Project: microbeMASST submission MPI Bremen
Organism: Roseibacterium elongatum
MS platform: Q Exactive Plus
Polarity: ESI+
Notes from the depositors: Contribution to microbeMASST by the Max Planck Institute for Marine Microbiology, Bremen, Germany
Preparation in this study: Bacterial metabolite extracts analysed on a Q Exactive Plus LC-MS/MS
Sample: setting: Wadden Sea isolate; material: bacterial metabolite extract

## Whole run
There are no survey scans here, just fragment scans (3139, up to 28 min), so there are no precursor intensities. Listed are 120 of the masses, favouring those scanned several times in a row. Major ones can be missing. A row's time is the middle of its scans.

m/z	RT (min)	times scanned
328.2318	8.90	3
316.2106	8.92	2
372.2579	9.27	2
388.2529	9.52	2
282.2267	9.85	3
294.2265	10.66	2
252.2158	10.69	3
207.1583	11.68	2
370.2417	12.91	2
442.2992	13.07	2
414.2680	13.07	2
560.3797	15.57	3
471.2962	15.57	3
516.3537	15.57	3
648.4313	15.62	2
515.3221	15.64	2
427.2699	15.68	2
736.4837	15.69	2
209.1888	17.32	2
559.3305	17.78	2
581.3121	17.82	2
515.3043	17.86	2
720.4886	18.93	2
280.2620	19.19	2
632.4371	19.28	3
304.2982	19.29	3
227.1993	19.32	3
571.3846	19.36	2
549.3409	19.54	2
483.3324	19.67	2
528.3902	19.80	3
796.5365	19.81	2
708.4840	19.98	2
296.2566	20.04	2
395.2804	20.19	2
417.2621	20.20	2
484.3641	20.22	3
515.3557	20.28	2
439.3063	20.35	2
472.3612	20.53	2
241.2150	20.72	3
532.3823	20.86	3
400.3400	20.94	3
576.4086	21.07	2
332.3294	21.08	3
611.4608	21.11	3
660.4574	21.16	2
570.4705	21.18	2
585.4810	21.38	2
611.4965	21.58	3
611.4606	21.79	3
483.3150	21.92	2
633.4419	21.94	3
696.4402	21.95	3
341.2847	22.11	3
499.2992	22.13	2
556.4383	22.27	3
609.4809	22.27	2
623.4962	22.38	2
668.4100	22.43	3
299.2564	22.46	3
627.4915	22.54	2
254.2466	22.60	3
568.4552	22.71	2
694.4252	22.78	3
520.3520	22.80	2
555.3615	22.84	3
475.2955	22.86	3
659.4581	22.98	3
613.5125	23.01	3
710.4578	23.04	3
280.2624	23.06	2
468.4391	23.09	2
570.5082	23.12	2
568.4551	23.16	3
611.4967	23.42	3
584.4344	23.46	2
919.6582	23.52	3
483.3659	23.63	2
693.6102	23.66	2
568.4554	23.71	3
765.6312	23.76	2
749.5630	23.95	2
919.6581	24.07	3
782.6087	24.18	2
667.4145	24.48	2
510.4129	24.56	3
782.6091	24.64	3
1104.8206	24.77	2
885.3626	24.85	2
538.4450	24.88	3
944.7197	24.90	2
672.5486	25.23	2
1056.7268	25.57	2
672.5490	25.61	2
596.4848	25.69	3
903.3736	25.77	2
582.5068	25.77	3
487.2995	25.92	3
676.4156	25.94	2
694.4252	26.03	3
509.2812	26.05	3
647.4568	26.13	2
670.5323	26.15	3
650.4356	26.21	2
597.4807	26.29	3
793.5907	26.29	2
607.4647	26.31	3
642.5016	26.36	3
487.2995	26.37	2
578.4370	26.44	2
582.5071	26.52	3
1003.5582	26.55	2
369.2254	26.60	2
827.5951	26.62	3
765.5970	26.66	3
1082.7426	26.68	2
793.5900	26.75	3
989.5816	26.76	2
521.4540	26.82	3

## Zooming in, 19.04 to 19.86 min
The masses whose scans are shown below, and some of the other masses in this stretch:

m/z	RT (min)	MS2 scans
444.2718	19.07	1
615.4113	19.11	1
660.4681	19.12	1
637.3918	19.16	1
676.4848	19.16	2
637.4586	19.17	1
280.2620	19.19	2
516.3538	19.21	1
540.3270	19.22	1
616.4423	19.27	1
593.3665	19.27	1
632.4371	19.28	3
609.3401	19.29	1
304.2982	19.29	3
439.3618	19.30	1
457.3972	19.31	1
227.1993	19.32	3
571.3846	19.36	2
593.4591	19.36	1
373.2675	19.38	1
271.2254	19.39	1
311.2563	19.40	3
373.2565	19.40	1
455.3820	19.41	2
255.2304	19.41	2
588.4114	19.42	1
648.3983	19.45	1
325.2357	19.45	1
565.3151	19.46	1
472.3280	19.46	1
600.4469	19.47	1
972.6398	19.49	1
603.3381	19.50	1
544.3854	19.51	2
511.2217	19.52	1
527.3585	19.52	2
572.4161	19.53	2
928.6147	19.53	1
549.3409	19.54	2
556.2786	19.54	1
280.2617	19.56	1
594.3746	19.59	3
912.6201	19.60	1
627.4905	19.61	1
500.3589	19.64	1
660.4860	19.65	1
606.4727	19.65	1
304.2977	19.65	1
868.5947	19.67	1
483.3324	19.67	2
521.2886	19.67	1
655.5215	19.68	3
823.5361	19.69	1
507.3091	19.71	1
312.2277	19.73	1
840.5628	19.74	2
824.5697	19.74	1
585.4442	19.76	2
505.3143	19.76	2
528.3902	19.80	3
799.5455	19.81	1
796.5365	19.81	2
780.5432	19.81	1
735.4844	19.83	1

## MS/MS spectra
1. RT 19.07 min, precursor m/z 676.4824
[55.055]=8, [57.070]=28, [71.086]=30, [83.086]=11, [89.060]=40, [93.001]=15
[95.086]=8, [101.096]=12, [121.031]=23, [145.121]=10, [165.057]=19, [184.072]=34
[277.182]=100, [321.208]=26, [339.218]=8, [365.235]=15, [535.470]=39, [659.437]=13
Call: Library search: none. Formula: undetermined. Low-mass fragments fit 101.096 C6H13O+, 95.086 C7H11+, 89.060 C4H9O2+, 83.086 C6H11+, 71.086 C5H11+, 57.070 C4H9+, 55.055 C4H7+. Commonly read as 89.060 (polyethylene glycol unit), though other structures fit.

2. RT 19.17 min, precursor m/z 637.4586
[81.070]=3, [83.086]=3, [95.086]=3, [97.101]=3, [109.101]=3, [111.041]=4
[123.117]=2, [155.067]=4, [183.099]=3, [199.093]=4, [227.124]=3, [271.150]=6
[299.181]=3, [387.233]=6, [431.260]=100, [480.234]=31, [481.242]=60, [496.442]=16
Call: Tentative composition C33H67NO8P+. What was isolated is the M+1 isotope of that ion.

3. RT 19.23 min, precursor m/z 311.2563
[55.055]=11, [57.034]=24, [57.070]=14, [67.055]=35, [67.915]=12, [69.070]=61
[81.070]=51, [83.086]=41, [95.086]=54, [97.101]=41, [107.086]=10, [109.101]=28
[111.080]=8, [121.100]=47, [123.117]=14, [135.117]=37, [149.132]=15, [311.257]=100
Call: A weak lead: MG 16:1, C19H36O4, [M+H-H2O]+.
Peaks: 311.257 = C19H35O3+ precursor; 149.132 = C11H17+; 135.117 = C10H15+; 121.100 = C9H13+; 111.080 = C7H11O+; 109.101 = C8H13+; 107.086 = C8H11+; 97.101 = C7H13+; 95.086 = C7H11+; 83.086 = C6H11+; 81.070 = C6H9+; 69.070 = C5H9+; 67.055 = C5H7+; 57.070 = C4H9+; 57.034 = C3H5O+; 55.055 = C4H7+

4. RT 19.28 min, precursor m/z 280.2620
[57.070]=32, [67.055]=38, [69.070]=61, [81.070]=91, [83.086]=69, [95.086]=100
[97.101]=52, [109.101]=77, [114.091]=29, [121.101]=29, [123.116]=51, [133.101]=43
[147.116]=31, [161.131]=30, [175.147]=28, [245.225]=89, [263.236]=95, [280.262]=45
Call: Ion formula C18H34NO+; adduct and structure open. Class: Fatty Acyls. Possibly formed in the source.
Peaks: 280.262 = C18H34NO+ precursor; 263.236 = C18H31O+ (NH3 lost); 245.225 = C18H29+ (H2O + NH3 lost); 147.116 = C11H15+; 133.101 = C10H13+; 121.101 = C9H13+; 114.091 = C6H12NO+; 109.101 = C8H13+; 97.101 = C7H13+; 95.086 = C7H11+; 83.086 = C6H11+; 81.070 = C6H9+; 69.070 = C5H9+; 67.055 = C5H7+; 57.070 = C4H9+

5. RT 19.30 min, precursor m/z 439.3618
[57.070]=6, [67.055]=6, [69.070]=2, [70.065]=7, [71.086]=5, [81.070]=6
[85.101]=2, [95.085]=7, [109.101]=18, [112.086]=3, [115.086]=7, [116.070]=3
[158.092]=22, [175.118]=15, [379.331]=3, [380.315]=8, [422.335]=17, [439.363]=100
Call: Probably FA 18:1 amide of arginine, C24H46N4O3, as [M+H]+.
Peaks: 439.363 = C24H47N4O3+ precursor; 380.315 = C23H42NO3+ (CH5N3 lost); 379.331 = C23H43N2O2+ (CH4N2O lost); 175.118 = C6H15N4O2+; 158.092 = C6H12N3O2+; 116.070 = C5H10NO2+; 115.086 = C5H11N2O+; 112.086 = C5H10N3+; 109.101 = C8H13+; 95.085 = C7H11+; 85.101 = C6H13+; 81.070 = C6H9+; 71.086 = C5H11+; 70.065 = C4H8N+; 69.070 = C5H9+; 67.055 = C5H7+; 57.070 = C4H9+

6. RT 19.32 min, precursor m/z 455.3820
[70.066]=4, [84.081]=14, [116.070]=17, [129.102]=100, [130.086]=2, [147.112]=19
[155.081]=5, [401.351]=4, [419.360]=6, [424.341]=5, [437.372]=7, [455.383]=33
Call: Likely formula C26H50N2O4 ([M+H]+, ion C26H51N2O4+).
Peaks: 455.383 = C26H51N2O4+ precursor; 437.372 = C26H49N2O3+ (H2O lost); 424.341 = C25H46NO4+ (CH5N lost); 155.081 = C7H11N2O2+; 147.112 = C6H15N2O2+; 129.102 = C6H13N2O+; 116.070 = C5H10NO2+; 84.081 = C5H10N+

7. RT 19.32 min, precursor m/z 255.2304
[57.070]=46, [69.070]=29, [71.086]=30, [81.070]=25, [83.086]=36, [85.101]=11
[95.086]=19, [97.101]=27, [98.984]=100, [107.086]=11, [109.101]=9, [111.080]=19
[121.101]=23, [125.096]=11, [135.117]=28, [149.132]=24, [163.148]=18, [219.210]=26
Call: Ion formula C16H31O2+; adduct and structure open. Class: Fatty Acyls.
Peaks: 219.210 = C16H27+ (2 H2O lost); 135.117 = C10H15+; 125.096 = C8H13O+; 121.101 = C9H13+; 111.080 = C7H11O+; 109.101 = C8H13+; 107.086 = C8H11+; 97.101 = C7H13+; 95.086 = C7H11+; 85.101 = C6H13+; 83.086 = C6H11+; 81.070 = C6H9+; 71.086 = C5H11+; 69.070 = C5H9+; 57.070 = C4H9+

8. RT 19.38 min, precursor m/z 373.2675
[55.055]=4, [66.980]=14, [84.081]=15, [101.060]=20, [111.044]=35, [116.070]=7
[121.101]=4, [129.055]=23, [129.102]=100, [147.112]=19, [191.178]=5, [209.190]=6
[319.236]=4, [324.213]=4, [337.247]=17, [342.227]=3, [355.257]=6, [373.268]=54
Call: Likely formula C19H36N2O5 ([M+H]+, ion C19H37N2O5+).
Candidates for C19H36N2O5 [M+H]+, with the chance of each: NCCCCC(NC(=O)CCCCCCCCCCCC(=O)O)C(=O)O (in silico): 10%; NCCCC(NC(=O)CCCCCCCCCCCCC(=O)O)C(=O)O (in silico): 4%; Lipoxamycin, CC(C)CCCC(=O)CCCCCCC(=O)CCN(O)C(=O)C(N)CO: 3%; not listed: 83%
Peaks: 373.268 = C19H37N2O5+ precursor; 355.257 = C19H35N2O4+ (H2O lost); 209.190 = C14H25O+; 147.112 = C6H15N2O2+; 129.102 = C6H13N2O+; 129.055 = C6H9O3+; 116.070 = C5H10NO2+; 111.044 = C6H7O2+; 101.060 = C5H9O2+; 84.081 = C5H10N+

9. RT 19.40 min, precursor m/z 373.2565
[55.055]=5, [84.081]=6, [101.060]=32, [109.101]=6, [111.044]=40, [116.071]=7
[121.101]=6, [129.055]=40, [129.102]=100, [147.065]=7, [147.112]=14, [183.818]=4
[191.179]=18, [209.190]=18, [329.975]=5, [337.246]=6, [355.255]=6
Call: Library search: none. Formula: undetermined. Low-mass fragments fit 147.112 C6H15N2O2+, 129.102 C6H13N2O+, 129.055 C6H9O3+, 121.101 C9H13+, 116.071 C5H10NO2+, 111.044 C6H7O2+, 109.101 C8H13+, 101.060 C5H9O2+, 84.081 C5H10N+.

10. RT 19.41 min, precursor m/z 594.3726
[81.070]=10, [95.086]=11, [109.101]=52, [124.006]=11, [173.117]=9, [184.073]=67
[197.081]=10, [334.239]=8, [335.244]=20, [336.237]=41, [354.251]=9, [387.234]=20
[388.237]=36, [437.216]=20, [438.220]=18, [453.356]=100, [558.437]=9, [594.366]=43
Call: Tentative composition C29H57NO9P+. Class: Glycerophospholipids.
Peaks: 453.356 = C27H49O5+; 336.237 = C16H34NO6+; 335.244 = C17H35O6+; 197.081 = C10H13O4+; 184.073 = C5H15NO4P+; 173.117 = C9H17O3+; 109.101 = C8H13+; 95.086 = C7H11+; 81.070 = C6H9+

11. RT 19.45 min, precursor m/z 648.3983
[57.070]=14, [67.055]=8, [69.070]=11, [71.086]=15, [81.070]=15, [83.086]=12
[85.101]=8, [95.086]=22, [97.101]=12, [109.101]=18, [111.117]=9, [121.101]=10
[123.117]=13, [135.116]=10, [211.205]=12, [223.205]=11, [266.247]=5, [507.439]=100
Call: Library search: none. Tentative formulas, best first: C36H59NO7P+ 0.48. Low-mass fragments fit 135.116 C10H15+, 121.101 C9H13+, 111.117 C8H15+, 109.101 C8H13+, 97.101 C7H13+, 95.086 C7H11+, 85.101 C6H13+, 83.086 C6H11+, 81.070 C6H9+, 71.086 C5H11+, 69.070 C5H9+, 67.055 C5H7+, 57.070 C4H9+.

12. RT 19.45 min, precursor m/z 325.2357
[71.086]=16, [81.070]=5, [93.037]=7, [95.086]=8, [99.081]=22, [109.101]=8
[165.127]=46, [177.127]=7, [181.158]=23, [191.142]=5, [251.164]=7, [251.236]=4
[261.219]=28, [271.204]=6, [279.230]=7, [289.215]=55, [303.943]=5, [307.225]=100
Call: Likely formula C19H32O4 ([M+H]+, ion C19H33O4+).
Peaks: 307.225 = C19H31O3+ (H2O lost); 289.215 = C19H29O2+ (2 H2O lost); 271.204 = C19H27O+ (3 H2O lost); 251.236 = C17H31O+ (C2H2O3 lost); 251.164 = C15H23O3+ (C4H10O lost); 191.142 = C13H19O+; 181.158 = C12H21O+; 177.127 = C12H17O+; 165.127 = C11H17O+; 109.101 = C8H13+; 99.081 = C6H11O+; 95.086 = C7H11+; 81.070 = C6H9+; 71.086 = C5H11+

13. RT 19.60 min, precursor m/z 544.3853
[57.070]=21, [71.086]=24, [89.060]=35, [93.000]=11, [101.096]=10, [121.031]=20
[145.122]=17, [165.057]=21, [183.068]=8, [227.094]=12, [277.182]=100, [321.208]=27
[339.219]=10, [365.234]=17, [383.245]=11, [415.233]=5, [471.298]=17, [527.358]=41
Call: Likely formula C26H54O8S ([M+NH4]+, ion C26H58NO8S+).

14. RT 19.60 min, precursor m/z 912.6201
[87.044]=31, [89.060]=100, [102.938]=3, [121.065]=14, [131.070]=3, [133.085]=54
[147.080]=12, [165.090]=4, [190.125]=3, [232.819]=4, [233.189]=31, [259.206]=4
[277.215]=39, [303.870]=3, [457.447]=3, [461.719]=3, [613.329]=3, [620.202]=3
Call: Likely formula C46H86O16 ([M+NH4]+, ion C46H90NO16+).
Candidates for C46H86O16 [M+NH4]+, with the chance of each: CCCCCCCCCCc1ccc(OCCOCCOCCOCCOCCOCCOCCOCCOCCOCCOCCOCCOCCOCCOCCO)cc1 (in silico): 7%; CCOCCOCCOCCOCCOCCOCCOCCOCCOCCOCCOCCOCCOCCOCCOCCOc1ccc(C(C)(C)CC(C)(C)C)cc1 (in silico): 6%; CCCCCCCCc1ccc(OCCOCCOCCOCCOCCOCCOCCOCCOCCOCCOCCOCCOCCOCCOCCOCC)cc1 (in silico): 4%; not listed: 83%
Peaks: 259.206 = C18H27O+; 147.080 = C10H11O+; 133.085 = C6H13O3+; 121.065 = C8H9O+; 89.060 = C4H9O2+; 87.044 = C4H7O2+

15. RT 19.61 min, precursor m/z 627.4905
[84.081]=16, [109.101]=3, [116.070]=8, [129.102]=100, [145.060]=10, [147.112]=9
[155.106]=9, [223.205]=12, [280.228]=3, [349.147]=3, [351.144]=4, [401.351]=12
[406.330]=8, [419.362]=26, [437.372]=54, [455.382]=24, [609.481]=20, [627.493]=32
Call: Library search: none. Formula: undetermined. Losses from the precursor: H2O to 609.481. Low-mass fragments fit 147.112 C6H15N2O2+, 145.060 C5H9N2O3+, 129.102 C6H13N2O+, 116.070 C5H10NO2+, 84.081 C5H10N+. Commonly read as 84.081 (lysine or pipecolate immonium), though other structures fit.

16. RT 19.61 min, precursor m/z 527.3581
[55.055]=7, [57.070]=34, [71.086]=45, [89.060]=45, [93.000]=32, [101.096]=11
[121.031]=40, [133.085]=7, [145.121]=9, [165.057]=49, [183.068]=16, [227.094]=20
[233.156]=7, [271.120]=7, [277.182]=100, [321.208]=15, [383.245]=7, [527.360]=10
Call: Appears at about the same time as scan 13, and the two masses fit one molecule, C26H54O8S, as [M+NH4]+ there and [M+H]+ here. The ion is then C26H55O8S+.
Peaks: 527.360 = C26H55O8S+ precursor; 383.245 = C18H39O6S+; 321.208 = C16H33O4S+; 277.182 = C14H29O3S+; 271.120 = C10H23O6S+; 233.156 = C12H25O2S+; 227.094 = C8H19O5S+; 183.068 = C6H15O4S+; 165.057 = C6H13O3S+; 145.121 = C8H17O2+; 133.085 = C6H13O3+; 121.031 = C4H9O2S+; 101.096 = C6H13O+; 93.000 = C2H5O2S+; 89.060 = C4H9O2+; 71.086 = C5H11+; 57.070 = C4H9+; 55.055 = C4H7+

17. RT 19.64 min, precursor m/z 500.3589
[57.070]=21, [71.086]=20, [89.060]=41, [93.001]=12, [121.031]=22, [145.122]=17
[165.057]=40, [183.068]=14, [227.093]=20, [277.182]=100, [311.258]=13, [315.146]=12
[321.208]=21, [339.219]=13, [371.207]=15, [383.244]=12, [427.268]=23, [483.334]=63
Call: Likely formula C24H50O7S ([M+NH4]+, ion C24H54NO7S+).
Peaks: 483.334 = C24H51O7S+ (NH3 lost); 339.219 = C16H35O5S+; 315.146 = C12H27O7S+; 183.068 = C6H15O4S+; 165.057 = C6H13O3S+; 145.122 = C8H17O2+; 121.031 = C4H9O2S+; 93.001 = C2H5O2S+; 71.086 = C5H11+; 57.070 = C4H9+

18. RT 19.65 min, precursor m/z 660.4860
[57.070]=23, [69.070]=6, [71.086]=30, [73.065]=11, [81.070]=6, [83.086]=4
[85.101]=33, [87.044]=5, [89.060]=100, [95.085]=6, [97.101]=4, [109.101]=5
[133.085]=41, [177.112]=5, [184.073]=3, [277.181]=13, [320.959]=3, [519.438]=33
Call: Tentatively CCCCCCCCCCOCCOCCOCCOCCOCCOCCOCCOCCOCCOCCOCCO or a related isomer (C32H66O12, [M+NH4]+). Class: Organooxygen compounds.
Peaks: 277.181 = C20H23N+•; 177.112 = C8H17O4+; 133.085 = C6H13O3+; 109.101 = C8H13+; 97.101 = C7H13+; 95.085 = C7H11+; 89.060 = C4H9O2+; 87.044 = C4H7O2+; 85.101 = C6H13+; 81.070 = C6H9+; 73.065 = C4H9O+; 71.086 = C5H11+; 69.070 = C5H9+; 57.070 = C4H9+

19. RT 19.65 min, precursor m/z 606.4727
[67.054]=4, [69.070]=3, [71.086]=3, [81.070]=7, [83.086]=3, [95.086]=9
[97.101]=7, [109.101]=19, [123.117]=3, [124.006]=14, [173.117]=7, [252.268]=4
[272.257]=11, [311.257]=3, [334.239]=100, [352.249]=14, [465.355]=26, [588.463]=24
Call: Likely formula C33H67NO6S ([M+H]+, ion C33H68NO6S+). Class: Fatty Acyls.
Candidates for C33H67NO6S [M+H]+, with the chance of each: CC(C)CCCCCCCCCCCC(O)C(=O)NC(CS(=O)(=O)O)C(O)CCCCCCCCCCCC(C)C (in silico): 7%; CCCCCCCCCCCCCCC(O)C(=O)NC(CS(=O)(=O)O)C(O)CCCCCCCCCCCCCC: 4%; not listed: 89%
Peaks: 588.463 = C33H66NO5S+ (H2O lost); 334.239 = C17H36NO3S+; 272.257 = C16H34NO2+; 173.117 = C9H17O3+; 124.006 = C2H6NO3S+; 109.101 = C8H13+; 97.101 = C7H13+; 95.086 = C7H11+; 81.070 = C6H9+

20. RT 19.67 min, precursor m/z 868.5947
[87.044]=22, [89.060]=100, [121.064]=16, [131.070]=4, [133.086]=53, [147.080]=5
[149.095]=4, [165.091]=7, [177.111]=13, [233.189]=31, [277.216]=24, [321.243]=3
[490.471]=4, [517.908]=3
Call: Tentative composition C44H86NO15+.
Peaks: 277.216 = C18H29O2+; 233.189 = C16H25O+; 177.111 = C8H17O4+; 165.091 = C10H13O2+; 147.080 = C10H11O+; 133.086 = C6H13O3+; 121.064 = C8H9O+; 89.060 = C4H9O2+; 87.044 = C4H7O2+

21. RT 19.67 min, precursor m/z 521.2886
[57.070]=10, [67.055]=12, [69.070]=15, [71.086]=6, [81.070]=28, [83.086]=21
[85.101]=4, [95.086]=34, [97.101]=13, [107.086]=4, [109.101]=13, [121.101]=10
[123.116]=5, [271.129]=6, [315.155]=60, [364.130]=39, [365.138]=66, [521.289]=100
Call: Appears at about the same time as scan 17, and together they fit one molecule, C24H50O7S, as [M+NH4]+ there and [M+K]+ here. So this ion is probably C24H50KO7S+.
Peaks: 521.289 = C24H50KO7S+ precursor; 365.138 = C14H30KO6S+; 315.155 = C14H28KO5+; 121.101 = C9H13+; 109.101 = C8H13+; 107.086 = C8H11+; 97.101 = C7H13+; 95.086 = C7H11+; 85.101 = C6H13+; 83.086 = C6H11+; 81.070 = C6H9+; 71.086 = C5H11+; 69.070 = C5H9+; 67.055 = C5H7+; 57.070 = C4H9+

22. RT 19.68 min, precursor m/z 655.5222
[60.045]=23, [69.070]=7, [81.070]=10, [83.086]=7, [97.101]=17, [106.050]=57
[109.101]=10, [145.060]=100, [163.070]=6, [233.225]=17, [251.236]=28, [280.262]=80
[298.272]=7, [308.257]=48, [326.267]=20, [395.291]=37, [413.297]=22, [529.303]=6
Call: Likely formula C37H70N2O7 ([M+H]+, ion C37H71N2O7+).
Peaks: 395.291 = C22H39N2O4+; 308.257 = C19H34NO2+; 280.262 = C18H34NO+; 251.236 = C17H31O+; 145.060 = C5H9N2O3+; 109.101 = C8H13+; 106.050 = C3H8NO3+; 97.101 = C7H13+; 83.086 = C6H11+; 81.070 = C6H9+; 69.070 = C5H9+; 60.045 = C2H6NO+

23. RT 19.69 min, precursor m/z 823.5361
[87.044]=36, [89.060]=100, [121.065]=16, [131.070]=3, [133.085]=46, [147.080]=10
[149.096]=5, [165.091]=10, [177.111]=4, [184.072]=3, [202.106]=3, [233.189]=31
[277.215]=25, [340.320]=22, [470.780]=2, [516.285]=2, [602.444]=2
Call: Tentative composition C42H79O15+.
Peaks: 277.215 = C18H29O2+; 233.189 = C16H25O+; 165.091 = C10H13O2+; 149.096 = C10H13O+; 147.080 = C10H11O+; 133.085 = C6H13O3+; 121.065 = C8H9O+; 89.060 = C4H9O2+; 87.044 = C4H7O2+

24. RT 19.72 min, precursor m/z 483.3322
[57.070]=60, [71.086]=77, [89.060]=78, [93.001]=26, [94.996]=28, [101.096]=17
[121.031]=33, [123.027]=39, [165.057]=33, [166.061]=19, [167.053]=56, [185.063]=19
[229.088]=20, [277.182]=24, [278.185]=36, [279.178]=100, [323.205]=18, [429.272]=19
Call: Appears at about the same time as scan 17, and the two masses fit one molecule, C24H50O7S, as [M+NH4]+ there and [M+H]+ here. The ion is then C24H51O7S+.
Peaks: 323.205 = C15H31O7+; 277.182 = C14H29O3S+; 229.088 = C11H17O3S+; 185.063 = C9H13O2S+; 167.053 = C9H11OS+; 165.057 = C6H13O3S+; 121.031 = C4H9O2S+; 101.096 = C6H13O+; 93.001 = C2H5O2S+; 71.086 = C5H11+; 57.070 = C4H9+

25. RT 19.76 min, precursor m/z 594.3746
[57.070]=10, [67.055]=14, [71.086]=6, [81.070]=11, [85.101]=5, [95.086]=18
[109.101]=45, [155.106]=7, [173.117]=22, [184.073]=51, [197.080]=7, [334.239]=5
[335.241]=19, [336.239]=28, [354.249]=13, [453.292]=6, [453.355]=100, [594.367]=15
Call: Tentative composition C29H57NO9P+. Class: Glycerophospholipids.
Peaks: 336.239 = C16H34NO6+; 335.241 = C17H35O6+; 197.080 = C10H13O4+; 184.073 = C5H15NO4P+; 173.117 = C9H17O3+; 155.106 = C9H15O2+; 109.101 = C8H13+; 95.086 = C7H11+; 85.101 = C6H13+; 81.070 = C6H9+; 71.086 = C5H11+; 67.055 = C5H7+; 57.070 = C4H9+

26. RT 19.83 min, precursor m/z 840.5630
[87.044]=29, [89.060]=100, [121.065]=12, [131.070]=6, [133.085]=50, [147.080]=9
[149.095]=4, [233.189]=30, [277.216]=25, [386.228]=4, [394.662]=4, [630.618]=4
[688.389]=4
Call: [M+NH4]+ of C42H78O15, probably Triton X-100.14, CC(C)(C)CC(C)(C)c1ccc(OCCOCCOCCOCCOCCOCCOCCOCCOCCOCCOCCOCCOCCOCCO)cc1. Class: Benzene and substituted derivatives.
Candidates for C42H78O15 [M+NH4]+, with the chance of each: Triton X-100.14, CC(C)(C)CC(C)(C)c1ccc(OCCOCCOCCOCCOCCOCCOCCOCCOCCOCCOCCOCCOCCOCCO)cc1: 74%; CCCCCCCCc1ccc(OCCOCCOCCOCCOCCOCCOCCOCCOCCOCCOCCOCCOCCOCCO)cc1: 3%; not listed: 23%
Peaks: 277.216 = C18H29O2+ from *CCOCCOc1ccc(C(C)(C)CC(C)(C)C)cc1; 233.189 = C16H25O+ from *CCOc1ccc(C(C)(C)CC(C)(C)C)cc1; 147.080 = C10H11O+; 133.085 = C6H13O3+ from *CCOCCOCCO; 131.070 = C6H11O3+; 121.065 = C8H9O+; 89.060 = C4H9O2+ from *CCOCCO; 87.044 = C4H7O2+

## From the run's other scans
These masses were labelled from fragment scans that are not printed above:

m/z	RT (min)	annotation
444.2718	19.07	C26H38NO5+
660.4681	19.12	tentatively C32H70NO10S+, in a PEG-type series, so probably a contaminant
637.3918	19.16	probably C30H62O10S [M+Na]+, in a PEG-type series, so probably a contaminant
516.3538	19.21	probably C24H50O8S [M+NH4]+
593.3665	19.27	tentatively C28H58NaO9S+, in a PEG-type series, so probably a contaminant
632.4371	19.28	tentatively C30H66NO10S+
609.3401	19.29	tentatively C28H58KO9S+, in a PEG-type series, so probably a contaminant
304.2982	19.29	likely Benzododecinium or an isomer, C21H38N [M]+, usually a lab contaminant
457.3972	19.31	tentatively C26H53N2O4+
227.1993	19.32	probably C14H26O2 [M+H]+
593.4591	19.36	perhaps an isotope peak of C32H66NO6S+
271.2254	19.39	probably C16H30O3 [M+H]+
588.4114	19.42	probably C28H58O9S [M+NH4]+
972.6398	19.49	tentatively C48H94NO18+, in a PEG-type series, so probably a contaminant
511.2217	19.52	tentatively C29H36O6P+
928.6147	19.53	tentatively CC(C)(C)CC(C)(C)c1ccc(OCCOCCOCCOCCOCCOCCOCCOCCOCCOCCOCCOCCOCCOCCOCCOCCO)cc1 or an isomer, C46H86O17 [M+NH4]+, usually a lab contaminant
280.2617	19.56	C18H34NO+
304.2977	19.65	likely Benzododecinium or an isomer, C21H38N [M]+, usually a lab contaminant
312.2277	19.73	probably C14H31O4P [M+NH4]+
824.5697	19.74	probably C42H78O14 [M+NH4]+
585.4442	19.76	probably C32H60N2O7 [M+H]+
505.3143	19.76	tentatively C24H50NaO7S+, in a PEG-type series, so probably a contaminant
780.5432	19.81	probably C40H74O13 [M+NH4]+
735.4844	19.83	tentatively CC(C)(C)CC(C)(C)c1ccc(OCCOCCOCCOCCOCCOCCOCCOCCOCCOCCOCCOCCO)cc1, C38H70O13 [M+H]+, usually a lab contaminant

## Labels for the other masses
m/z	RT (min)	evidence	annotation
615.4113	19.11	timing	probably [M+H]+ of the molecule that gives 637.3918 (C30H62O10S), in a PEG-type series, so probably a contaminant
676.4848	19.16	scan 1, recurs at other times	unknown (perhaps background, or a peak's tail)
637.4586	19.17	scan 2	perhaps an isotope peak of C33H67NO8P+
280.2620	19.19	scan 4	C18H34NO+
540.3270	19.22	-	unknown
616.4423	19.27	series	likely an ethoxylated polymer, one of a series 44.026 Da apart in neutral mass
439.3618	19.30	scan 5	likely FA 18:1 amide of arginine, C24H46N4O3 [M+H]+
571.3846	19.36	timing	probably [M+H]+ of the molecule that gives 588.4114 (C28H58O9S)
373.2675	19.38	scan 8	probably C19H36N2O5 [M+H]+
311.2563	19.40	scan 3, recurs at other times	tentatively MG 16:1, C19H36O4 [M+H-H2O]+ (perhaps background, or a peak's tail)
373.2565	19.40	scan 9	unknown
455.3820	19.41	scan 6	probably C26H50N2O4 [M+H]+
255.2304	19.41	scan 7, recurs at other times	C16H31O2+ (perhaps background, or a peak's tail)
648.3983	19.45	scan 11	unknown
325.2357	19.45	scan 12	probably C19H32O4 [M+H]+
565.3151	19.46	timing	probably [M+K]+ of the molecule that gives 544.3854 (C26H54O8S)
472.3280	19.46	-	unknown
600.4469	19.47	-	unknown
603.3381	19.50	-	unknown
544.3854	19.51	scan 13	probably C26H54O8S [M+NH4]+
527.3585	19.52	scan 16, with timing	probably [M+H]+ of the molecule that gives 544.3854 (C26H54O8S)
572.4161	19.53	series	likely an ethoxylated polymer, one of a series 44.026 Da apart in neutral mass
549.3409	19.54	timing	probably [M+Na]+ of the molecule that gives 544.3854 (C26H54O8S)
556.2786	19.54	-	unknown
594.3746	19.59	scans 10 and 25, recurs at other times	tentatively C29H57NO9P+ (perhaps background, or a peak's tail)
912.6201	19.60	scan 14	probably C46H86O16 [M+NH4]+
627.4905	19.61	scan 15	unknown
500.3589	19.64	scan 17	probably C24H50O7S [M+NH4]+
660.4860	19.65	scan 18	tentatively CCCCCCCCCCOCCOCCOCCOCCOCCOCCOCCOCCOCCOCCOCCO or an isomer, C32H66O12 [M+NH4]+, usually a lab contaminant
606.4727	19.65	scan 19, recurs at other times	probably C33H67NO6S [M+H]+ (perhaps background, or a peak's tail)
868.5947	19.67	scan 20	tentatively C44H86NO15+
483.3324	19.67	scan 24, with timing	probably [M+H]+ of the molecule that gives 500.3589 (C24H50O7S)
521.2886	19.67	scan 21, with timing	probably [M+K]+ of the molecule that gives 500.3589 (C24H50O7S)
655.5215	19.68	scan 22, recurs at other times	probably C37H70N2O7 [M+H]+ (perhaps background, or a peak's tail)
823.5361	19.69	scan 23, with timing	probably [M+H]+ of the molecule that gives 840.5628 (likely Triton X-100.14), usually a lab contaminant
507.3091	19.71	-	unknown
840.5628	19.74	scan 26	likely Triton X-100.14, C42H78O15 [M+NH4]+, usually a lab contaminant
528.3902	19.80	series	likely an ethoxylated polymer, one of a series 44.026 Da apart in neutral mass
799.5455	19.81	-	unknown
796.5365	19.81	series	likely an ethoxylated polymer, one of a series 44.026 Da apart in neutral mass

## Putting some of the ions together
- At 19.16 min, 2 masses probably come from one molecule, C30H62O10S, in a PEG-type series, so probably a contaminant: 637.3918 [M+Na]+ and 615.4113 [M+H]+.
- At 19.42 min, 2 masses probably come from one molecule, C28H58O9S: 588.4114 [M+NH4]+ and 571.3846 [M+H]+.
- At 19.51 min, 4 masses probably come from one molecule, C26H54O8S: 544.3854 [M+NH4]+, 527.3585 [M+H]+, 549.3409 [M+Na]+ and 565.3151 [M+K]+.
- At 19.64 min, 3 masses probably come from one molecule, C24H50O7S: 500.3589 [M+NH4]+, 483.3324 [M+H]+ and 521.2886 [M+K]+.
- At 19.74 min, 2 masses probably come from one molecule, likely Triton X-100.14 (C42H78O15), usually a lab contaminant: 840.5628 [M+NH4]+ and 823.5361 [M+H]+.